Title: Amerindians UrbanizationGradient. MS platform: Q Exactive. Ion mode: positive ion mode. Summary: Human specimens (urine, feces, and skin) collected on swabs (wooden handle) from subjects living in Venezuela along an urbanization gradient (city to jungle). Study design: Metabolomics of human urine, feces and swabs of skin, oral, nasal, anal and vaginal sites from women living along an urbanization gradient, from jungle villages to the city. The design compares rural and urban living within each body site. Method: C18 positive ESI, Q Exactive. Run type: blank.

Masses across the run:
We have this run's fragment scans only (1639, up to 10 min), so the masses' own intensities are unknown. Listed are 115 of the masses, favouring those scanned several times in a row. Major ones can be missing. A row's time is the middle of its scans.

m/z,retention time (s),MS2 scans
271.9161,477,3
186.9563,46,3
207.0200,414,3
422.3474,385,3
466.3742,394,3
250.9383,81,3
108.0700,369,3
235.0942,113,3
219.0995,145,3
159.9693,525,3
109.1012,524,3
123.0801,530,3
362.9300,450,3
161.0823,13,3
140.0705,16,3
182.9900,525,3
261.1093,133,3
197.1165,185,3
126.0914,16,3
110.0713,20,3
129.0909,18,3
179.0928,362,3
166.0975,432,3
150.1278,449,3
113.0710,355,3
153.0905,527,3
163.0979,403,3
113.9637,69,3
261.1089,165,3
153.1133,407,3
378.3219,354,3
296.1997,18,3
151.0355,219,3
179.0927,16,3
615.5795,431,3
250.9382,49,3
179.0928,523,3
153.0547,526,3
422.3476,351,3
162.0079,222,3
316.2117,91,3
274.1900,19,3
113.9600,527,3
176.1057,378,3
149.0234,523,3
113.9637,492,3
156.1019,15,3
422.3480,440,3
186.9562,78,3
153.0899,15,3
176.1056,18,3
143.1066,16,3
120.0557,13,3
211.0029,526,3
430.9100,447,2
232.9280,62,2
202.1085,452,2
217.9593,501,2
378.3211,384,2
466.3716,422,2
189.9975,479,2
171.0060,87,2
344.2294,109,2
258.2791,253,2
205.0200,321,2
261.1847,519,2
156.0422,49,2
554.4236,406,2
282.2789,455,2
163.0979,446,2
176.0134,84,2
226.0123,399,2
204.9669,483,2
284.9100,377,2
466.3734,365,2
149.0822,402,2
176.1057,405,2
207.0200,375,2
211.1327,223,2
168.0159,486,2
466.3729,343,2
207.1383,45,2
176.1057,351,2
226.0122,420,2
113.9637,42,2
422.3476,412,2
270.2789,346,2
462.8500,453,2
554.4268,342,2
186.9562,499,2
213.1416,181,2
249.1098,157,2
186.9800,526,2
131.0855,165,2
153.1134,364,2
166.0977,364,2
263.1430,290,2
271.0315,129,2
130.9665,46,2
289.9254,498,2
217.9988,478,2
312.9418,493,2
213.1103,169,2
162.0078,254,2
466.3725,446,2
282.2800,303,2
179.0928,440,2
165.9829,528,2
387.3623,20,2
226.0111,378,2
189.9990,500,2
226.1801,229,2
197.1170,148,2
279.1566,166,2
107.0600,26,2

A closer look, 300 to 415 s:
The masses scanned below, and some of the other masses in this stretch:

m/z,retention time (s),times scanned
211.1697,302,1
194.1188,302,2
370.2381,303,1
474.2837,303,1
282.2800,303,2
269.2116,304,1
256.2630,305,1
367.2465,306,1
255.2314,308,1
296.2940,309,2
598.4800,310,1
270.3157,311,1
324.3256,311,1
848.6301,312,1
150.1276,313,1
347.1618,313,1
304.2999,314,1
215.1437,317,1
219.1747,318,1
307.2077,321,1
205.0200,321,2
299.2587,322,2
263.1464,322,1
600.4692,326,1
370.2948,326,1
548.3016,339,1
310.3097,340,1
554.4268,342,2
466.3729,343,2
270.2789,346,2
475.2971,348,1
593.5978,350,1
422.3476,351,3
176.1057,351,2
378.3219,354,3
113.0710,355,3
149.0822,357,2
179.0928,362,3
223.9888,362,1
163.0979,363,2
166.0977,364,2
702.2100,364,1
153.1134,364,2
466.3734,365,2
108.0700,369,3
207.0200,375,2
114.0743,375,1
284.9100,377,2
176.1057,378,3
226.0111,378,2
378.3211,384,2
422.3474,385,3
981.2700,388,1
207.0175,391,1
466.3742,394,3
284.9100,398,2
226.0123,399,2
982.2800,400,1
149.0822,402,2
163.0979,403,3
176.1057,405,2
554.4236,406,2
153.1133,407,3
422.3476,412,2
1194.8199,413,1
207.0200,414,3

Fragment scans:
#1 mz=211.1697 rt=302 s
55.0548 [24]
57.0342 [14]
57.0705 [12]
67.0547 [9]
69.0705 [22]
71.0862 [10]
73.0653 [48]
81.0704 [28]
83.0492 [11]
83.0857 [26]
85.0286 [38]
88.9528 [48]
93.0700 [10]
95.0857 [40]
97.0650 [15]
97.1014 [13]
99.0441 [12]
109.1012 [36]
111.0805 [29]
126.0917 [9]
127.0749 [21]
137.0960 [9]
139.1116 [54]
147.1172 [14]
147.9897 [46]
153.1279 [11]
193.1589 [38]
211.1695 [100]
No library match. No confident formula. Losses from the precursor: H2O to 193.1589. Low-mass fragments fit 153.1279 C10H17O+, 111.0805 C7H11O+, 109.1012 C8H13+, 99.0441 C5H7O2+, 97.1014 C7H13+, 97.0650 C6H9O+, 95.0857 C7H11+, 93.0700 C7H9+, 85.0286 C4H5O2+, 83.0857 C6H11+, 83.0492 C5H7O+, 81.0704 C6H9+, 73.0653 C4H9O+, 71.0862 C5H11+, 69.0705 C5H9+, 67.0547 C5H7+, 57.0705 C4H9+, 57.0342 C3H5O+, 55.0548 C4H7+.

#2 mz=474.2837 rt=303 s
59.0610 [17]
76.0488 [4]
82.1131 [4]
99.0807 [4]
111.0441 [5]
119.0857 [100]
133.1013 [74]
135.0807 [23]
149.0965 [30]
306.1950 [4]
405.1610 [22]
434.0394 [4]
Ion formula probably C27H40NO6+. (p = 0.81).
Assigned peaks: 149.0965 C10H13O+; 135.0807 C9H11O+; 133.1013 C10H13+; 119.0857 C9H11+; 111.0441 C6H7O2+; 99.0807 C6H11O+

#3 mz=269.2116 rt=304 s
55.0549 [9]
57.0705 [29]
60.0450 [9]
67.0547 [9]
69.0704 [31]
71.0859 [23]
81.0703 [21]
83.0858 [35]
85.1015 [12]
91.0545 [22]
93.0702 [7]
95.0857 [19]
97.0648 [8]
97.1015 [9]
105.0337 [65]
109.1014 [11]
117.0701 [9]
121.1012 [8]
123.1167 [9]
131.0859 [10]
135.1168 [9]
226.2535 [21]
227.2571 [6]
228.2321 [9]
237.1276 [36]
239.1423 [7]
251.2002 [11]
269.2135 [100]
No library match. No confident formula. Losses from the precursor: H2O to 251.2002. Low-mass fragments fit 135.1168 C10H15+, 123.1167 C9H15+, 121.1012 C9H13+, 109.1014 C8H13+, 97.1015 C7H13+, 97.0648 C6H9O+, 95.0857 C7H11+, 93.0702 C7H9+, 85.1015 C6H13+, 83.0858 C6H11+, 81.0703 C6H9+, 71.0859 C5H11+, 69.0704 C5H9+, 67.0547 C5H7+, 60.0450 C2H6NO+, 57.0705 C4H9+, 55.0549 C4H7+.

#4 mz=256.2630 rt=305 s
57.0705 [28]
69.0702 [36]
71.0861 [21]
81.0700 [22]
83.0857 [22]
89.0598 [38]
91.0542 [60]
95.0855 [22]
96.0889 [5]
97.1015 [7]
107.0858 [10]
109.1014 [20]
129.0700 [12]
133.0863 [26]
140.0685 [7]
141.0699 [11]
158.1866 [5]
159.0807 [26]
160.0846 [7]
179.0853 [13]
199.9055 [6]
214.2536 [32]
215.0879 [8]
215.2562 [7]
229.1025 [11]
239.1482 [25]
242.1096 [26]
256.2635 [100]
Ion formula probably C16H34NO+. This scan alone may not settle the call.

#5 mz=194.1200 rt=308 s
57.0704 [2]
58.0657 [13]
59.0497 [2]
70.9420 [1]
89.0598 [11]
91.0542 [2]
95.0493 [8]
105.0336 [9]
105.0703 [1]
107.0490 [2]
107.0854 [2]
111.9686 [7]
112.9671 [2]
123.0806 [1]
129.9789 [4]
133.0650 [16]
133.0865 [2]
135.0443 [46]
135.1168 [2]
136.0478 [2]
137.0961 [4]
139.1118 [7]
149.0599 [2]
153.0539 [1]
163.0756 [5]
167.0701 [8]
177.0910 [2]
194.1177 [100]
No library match. No confident formula. Low-mass fragments fit 89.0598 C4H9O2+, 58.0657 C3H8N+. Commonly read as 89.0598 (polyethylene glycol unit), though other structures fit.

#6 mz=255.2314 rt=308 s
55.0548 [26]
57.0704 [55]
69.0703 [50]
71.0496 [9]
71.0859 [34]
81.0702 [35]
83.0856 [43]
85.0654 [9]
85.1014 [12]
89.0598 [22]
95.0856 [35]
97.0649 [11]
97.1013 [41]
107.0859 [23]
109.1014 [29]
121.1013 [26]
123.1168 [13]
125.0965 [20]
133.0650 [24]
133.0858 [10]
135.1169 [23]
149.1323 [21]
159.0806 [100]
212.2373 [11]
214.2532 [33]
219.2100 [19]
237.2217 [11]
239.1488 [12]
Composition C16H31O2+; not identified further. (p = 1.00).
Assigned peaks: 237.2217 C16H29O+ (loss of H2O); 219.2100 C16H27+ (loss of 2 H2O); 135.1169 C10H15+; 125.0965 C8H13O+; 123.1168 C9H15+; 121.1013 C9H13+; 109.1014 C8H13+; 107.0859 C8H11+; 97.1013 C7H13+; 97.0649 C6H9O+; 95.0856 C7H11+; 85.1014 C6H13+; 85.0654 C5H9O+; 83.0856 C6H11+; 81.0702 C6H9+; 71.0859 C5H11+; 71.0496 C4H7O+; 69.0703 C5H9+; 57.0704 C4H9+; 55.0548 C4H7+

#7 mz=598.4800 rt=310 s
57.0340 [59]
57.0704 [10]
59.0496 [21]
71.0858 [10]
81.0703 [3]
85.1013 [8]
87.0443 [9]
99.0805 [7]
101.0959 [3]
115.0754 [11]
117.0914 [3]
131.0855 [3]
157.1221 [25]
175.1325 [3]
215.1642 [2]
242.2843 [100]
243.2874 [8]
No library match. No confident formula. Low-mass fragments fit 115.0754 C6H11O2+, 99.0805 C6H11O+, 87.0443 C4H7O2+, 85.1013 C6H13+, 71.0858 C5H11+, 59.0496 C3H7O+, 57.0704 C4H9+, 57.0340 C3H5O+.

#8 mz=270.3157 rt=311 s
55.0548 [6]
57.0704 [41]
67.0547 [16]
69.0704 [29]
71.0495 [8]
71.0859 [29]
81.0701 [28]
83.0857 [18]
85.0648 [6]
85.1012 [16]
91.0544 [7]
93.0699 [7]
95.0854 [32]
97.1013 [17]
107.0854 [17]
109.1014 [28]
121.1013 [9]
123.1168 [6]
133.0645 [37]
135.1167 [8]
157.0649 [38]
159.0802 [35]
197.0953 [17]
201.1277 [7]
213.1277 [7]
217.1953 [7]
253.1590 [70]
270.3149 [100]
Ion formula probably C18H40N+.

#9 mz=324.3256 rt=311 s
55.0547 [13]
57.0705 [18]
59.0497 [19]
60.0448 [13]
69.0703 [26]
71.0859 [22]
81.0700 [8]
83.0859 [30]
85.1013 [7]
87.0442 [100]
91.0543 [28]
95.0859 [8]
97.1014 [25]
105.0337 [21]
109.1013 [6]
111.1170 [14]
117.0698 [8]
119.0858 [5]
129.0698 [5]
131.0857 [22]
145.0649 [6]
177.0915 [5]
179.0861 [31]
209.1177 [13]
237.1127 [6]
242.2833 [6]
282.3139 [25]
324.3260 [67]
Ion formula probably C21H42NO+. May be an in-source fragment.

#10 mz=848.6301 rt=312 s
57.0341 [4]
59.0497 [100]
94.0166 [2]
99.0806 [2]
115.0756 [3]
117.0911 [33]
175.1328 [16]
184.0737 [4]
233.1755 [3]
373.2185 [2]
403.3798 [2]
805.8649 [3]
[M+NH4]+ of C42H86O15, probably CC(O)COC(C)COC(C)COC(C)COC(C)COC(C)COC(C)COC(C)COC(C)COC(C)COC(C)COC(C)COC(C)COC(C)CO. (p = 0.80). Likely class: Organooxygen compounds.
Chance of each structure for C42H86O15 [M+NH4]+: CC(O)COC(C)COC(C)COC(C)COC(C)COC(C)COC(C)COC(C)COC(C)COC(C)COC(C)COC(C)COC(C)COC(C)CO, p=0.80; not listed, p=0.20
Assigned peaks: 175.1328 C9H19O3+; 117.0911 C6H13O2+; 59.0497 C3H7O+

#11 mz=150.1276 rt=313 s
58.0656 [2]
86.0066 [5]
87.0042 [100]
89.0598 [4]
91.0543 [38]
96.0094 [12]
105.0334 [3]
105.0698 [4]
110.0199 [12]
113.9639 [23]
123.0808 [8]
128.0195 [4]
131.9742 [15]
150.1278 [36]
Composition C10H16N+; not identified further. Some main peaks are unassigned, so the spectrum may be mixed.

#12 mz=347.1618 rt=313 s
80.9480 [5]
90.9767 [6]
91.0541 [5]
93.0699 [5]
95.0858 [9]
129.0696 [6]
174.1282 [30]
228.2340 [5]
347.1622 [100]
Composition C21H24NaO3+; not identified further. Another ion of the same compound would help confirm this.

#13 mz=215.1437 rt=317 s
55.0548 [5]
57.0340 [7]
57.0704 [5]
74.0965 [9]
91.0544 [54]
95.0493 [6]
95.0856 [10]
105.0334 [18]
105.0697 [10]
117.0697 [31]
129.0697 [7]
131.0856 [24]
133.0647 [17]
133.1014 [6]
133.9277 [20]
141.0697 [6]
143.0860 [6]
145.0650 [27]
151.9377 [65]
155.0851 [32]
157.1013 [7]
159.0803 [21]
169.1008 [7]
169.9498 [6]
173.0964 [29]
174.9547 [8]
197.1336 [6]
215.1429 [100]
Composition C15H19O+; not identified further. (p = 0.98).
Assigned peaks: 215.1429 precursor; 197.1336 C15H17+ (loss of H2O); 173.0964 C12H13O+ (loss of C3H6); 169.1008 C13H13+ (loss of C2H6O); 159.0803 C11H11O+ (loss of C4H8); 157.1013 C12H13+ (loss of C3H6O); 155.0851 C12H11+ (loss of C3H8O); 145.0650 C10H9O+ (loss of C5H10); 143.0860 C11H11+ (loss of C4H8O); 141.0697 C11H9+ (loss of C4H10O); 133.1014 C10H13+ (loss of C5H6O); 133.0647 C9H9O+ (loss of C6H10); 131.0856 C10H11+ (loss of C5H8O); 129.0697 C10H9+ (loss of C5H10O); 117.0697 C9H9+ (loss of C6H10O); 105.0697 C8H9+; 105.0334 C7H5O+; 95.0856 C7H11+; 95.0493 C6H7O+; 91.0544 C7H7+; 57.0704 C4H9+; 57.0340 C3H5O+; 55.0548 C4H7+

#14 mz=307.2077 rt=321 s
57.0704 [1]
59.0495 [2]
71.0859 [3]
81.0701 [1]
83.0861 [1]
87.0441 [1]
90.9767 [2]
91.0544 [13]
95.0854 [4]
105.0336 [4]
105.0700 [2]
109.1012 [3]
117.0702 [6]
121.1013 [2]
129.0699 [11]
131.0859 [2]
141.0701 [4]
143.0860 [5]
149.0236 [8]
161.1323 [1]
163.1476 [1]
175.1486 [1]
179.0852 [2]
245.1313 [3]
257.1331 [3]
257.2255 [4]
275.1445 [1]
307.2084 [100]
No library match. No confident formula. Low-mass fragments fit 163.1476 C12H19+, 161.1323 C12H17+, 143.0860 C11H11+, 141.0701 C11H9+, 131.0859 C10H11+, 121.1013 C9H13+, 117.0702 C9H9+, 109.1012 C8H13+, 105.0700 C8H9+, 95.0854 C7H11+, 91.0544 C7H7+, 87.0441 C4H7O2+, 83.0861 C6H11+, 81.0701 C6H9+, 71.0859 C5H11+, 59.0495 C3H7O+, 57.0704 C4H9+. Commonly read as 91.0544 (benzyl or tropylium), though other structures fit.

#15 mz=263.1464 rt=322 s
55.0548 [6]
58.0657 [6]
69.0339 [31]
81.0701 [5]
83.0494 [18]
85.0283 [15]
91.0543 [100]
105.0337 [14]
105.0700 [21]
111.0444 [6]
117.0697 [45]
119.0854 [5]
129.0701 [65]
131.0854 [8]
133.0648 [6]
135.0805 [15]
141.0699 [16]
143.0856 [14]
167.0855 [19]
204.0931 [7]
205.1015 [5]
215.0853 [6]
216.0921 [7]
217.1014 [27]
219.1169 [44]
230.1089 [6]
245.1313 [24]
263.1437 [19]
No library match. Tentative formulas, best first: C16H23OS+, score 0.35. Low-mass fragments fit 143.0856 C11H11+, 135.0805 C9H11O+, 131.0854 C10H11+, 129.0701 C10H9+, 119.0854 C9H11+, 117.0697 C9H9+, 105.0700 C8H9+, 91.0543 C7H7+, 83.0494 C5H7O+, 69.0339 C4H5O+, 58.0657 C3H8N+, 55.0548 C4H7+. Commonly read as 91.0543 (benzyl or tropylium), though other structures fit.

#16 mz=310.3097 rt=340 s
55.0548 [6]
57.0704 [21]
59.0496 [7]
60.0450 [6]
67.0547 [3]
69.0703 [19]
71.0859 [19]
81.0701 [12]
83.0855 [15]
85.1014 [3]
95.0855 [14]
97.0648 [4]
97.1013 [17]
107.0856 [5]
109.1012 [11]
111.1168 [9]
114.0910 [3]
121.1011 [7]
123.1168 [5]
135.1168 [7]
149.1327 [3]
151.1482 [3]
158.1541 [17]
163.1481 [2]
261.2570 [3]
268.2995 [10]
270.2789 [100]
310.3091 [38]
Ion formula probably C20H40NO+. May be an in-source fragment. (p = 0.79).
Assigned peaks: 310.3091 precursor; 270.2789 C17H36NO+ (loss of C3H4); 268.2995 C18H38N+ (loss of C2H2O); 158.1541 C9H20NO+; 135.1168 C10H15+; 123.1168 C9H15+; 121.1011 C9H13+; 111.1168 C8H15+; 109.1012 C8H13+; 107.0856 C8H11+; 97.1013 C7H13+; 97.0648 C6H9O+; 95.0855 C7H11+; 83.0855 C6H11+; 81.0701 C6H9+; 71.0859 C5H11+; 69.0703 C5H9+; 60.0450 C2H6NO+; 59.0496 C3H7O+; 57.0704 C4H9+; 55.0548 C4H7+

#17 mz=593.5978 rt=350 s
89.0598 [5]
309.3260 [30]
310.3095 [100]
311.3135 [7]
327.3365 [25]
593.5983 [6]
[M+H]+ of C38H76N2O2; probably CCCCCCCCCCCCCCCCCC(=O)NCCNC(=O)CCCCCCCCCCCCCCCCC or a near isomer. (p = 0.75). Likely class: Fatty Acyls.
Assigned peaks: 593.5983 precursor; 327.3365 C20H43N2O+; 310.3095 C20H40NO+; 309.3260 C20H41N2+

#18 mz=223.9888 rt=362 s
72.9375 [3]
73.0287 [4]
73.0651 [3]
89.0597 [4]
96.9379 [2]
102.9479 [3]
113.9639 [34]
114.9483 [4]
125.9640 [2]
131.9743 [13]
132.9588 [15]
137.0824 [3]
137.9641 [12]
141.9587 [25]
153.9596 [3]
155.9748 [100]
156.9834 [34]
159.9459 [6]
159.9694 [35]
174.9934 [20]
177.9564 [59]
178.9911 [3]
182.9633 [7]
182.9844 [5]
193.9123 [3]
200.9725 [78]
Reads as inorganic or metal-containing ion. (p = 0.80)

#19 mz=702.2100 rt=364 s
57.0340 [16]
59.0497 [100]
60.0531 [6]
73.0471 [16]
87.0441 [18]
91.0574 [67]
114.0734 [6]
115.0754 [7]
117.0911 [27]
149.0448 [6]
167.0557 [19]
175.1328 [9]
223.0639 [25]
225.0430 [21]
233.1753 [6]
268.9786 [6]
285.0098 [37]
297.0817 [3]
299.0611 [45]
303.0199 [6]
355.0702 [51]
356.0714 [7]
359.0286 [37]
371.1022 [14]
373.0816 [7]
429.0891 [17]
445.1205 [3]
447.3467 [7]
Reads as siloxane background ion. (p = 0.95)

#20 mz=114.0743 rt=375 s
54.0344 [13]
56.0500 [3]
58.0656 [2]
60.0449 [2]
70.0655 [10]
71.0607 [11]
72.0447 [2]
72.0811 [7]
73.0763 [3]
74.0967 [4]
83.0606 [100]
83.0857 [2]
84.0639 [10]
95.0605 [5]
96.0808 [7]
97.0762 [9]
Composition C5H9N2O+; not identified further. The selected precursor is its M+1 isotope peak. (p = 0.98)

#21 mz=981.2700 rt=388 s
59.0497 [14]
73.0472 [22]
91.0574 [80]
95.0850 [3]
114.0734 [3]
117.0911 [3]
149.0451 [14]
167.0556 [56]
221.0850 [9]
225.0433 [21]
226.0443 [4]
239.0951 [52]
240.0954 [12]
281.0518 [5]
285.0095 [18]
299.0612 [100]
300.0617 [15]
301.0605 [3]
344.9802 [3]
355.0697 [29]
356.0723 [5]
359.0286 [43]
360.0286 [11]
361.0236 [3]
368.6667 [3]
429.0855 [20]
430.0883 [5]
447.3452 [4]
Reads as siloxane background ion. (p = 0.95)

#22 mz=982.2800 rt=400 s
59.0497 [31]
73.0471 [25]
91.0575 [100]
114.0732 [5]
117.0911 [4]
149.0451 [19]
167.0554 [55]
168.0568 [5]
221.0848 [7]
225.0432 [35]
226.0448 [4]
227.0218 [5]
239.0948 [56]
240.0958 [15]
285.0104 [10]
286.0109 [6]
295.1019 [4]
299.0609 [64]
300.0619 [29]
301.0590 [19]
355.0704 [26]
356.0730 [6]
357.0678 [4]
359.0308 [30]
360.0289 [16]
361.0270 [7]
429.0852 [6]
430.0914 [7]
Reads as siloxane background ion. (p = 0.95)

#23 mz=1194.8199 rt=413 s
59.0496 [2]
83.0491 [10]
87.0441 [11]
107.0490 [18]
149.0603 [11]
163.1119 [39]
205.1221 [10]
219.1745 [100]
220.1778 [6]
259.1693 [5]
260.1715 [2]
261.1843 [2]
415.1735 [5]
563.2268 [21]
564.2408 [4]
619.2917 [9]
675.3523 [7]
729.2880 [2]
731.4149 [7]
[M+NH4]+ of C73H108O12, probably Antioxidant 1010, CC(C)(C)c1cc(CCC(=O)OCC(COC(=O)CCc2cc(C(C)(C)C)c(O)c(C(C)(C)C)c2)(COC(=O)CCc2cc(C(C)(C)C)c(O)c(C(C)(C)C)c2)COC(=O)CCc2cc(C(C)(C)C)c(O)c(C(C)(C)C)c2)cc(C(C)(C)C)c1O. (p = 0.83).
Chance of each structure for C73H108O12 [M+NH4]+: Antioxidant 1010, CC(C)(C)c1cc(CCC(=O)OCC(COC(=O)CCc2cc(C(C)(C)C)c(O)c(C(C)(C)C)c2)(COC(=O)CCc2cc(C(C)(C)C)c(O)c(C(C)(C)C)c2)COC(=O)CCc2cc(C(C)(C)C)c(O)c(C(C)(C)C)c2)cc(C(C)(C)C)c1O, p=0.83; not listed, p=0.17
Assigned peaks: 731.4149 C44H59O9+; 675.3523 C40H51O9+; 259.1693 C17H23O2+; 219.1745 C15H23O+; 205.1221 C13H17O2+; 163.1119 C11H15O+; 149.0603 C9H9O2+; 107.0490 C7H7O+ hydroxybenzyl; 87.0441 C4H7O2+; 83.0491 C5H7O+

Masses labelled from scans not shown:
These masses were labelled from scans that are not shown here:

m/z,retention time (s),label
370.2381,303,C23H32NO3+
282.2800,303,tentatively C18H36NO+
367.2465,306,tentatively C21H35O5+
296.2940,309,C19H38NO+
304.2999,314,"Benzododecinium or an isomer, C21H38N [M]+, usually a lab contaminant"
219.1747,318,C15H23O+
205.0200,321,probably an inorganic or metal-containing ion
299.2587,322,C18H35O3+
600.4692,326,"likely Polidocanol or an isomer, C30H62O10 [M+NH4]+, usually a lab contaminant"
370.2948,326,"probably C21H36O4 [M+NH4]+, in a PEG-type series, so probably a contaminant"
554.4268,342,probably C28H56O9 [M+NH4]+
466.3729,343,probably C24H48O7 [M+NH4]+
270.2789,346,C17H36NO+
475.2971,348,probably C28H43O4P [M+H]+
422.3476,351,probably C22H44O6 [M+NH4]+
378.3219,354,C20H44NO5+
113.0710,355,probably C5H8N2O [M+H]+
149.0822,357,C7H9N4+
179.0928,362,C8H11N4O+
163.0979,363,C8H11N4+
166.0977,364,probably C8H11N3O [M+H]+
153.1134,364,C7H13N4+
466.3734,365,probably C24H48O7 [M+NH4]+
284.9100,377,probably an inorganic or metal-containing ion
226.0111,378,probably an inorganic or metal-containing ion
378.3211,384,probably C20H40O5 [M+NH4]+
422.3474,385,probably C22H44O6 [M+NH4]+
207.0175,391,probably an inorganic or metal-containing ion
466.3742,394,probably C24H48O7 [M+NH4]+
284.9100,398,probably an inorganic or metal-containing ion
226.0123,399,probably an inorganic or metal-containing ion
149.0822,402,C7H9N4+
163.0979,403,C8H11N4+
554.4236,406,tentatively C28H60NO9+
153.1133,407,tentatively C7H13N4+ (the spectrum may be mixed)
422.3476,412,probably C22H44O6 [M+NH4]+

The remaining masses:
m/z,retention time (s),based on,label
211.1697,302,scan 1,unlabelled
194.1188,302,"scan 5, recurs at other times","unlabelled (perhaps background, or a peak's tail)"
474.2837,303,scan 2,tentatively C27H40NO6+
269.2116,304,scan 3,unlabelled
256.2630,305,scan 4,tentatively C16H34NO+
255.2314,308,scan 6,C16H31O2+
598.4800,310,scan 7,unlabelled
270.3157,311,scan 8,tentatively C18H40N+
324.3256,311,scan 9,tentatively C21H42NO+
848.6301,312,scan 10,"likely CC(O)COC(C)COC(C)COC(C)COC(C)COC(C)COC(C)COC(C)COC(C)COC(C)COC(C)COC(C)COC(C)COC(C)CO, C42H86O15 [M+NH4]+, usually a lab contaminant"
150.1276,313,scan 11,probably C10H16N+ (the spectrum may be mixed)
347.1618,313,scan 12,probably C21H24NaO3+
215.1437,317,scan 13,C15H19O+
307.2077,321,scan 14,unlabelled
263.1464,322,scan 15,unlabelled
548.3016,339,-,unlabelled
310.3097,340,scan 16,tentatively C20H40NO+
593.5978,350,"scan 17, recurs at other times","likely CCCCCCCCCCCCCCCCCC(=O)NCCNC(=O)CCCCCCCCCCCCCCCCC or an isomer, C38H76N2O2 [M+H]+, usually a lab contaminant (perhaps background, or a peak's tail)"
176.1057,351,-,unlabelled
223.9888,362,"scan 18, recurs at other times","probably an inorganic or metal-containing ion (perhaps background, or a peak's tail)"
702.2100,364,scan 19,probably a siloxane background ion
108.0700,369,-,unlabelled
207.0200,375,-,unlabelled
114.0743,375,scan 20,perhaps an isotope peak of C5H9N2O+
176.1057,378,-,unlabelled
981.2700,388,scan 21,probably a siloxane background ion
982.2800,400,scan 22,probably a siloxane background ion
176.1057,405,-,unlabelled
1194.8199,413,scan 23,"likely Antioxidant 1010, C73H108O12 [M+NH4]+, usually a lab contaminant"
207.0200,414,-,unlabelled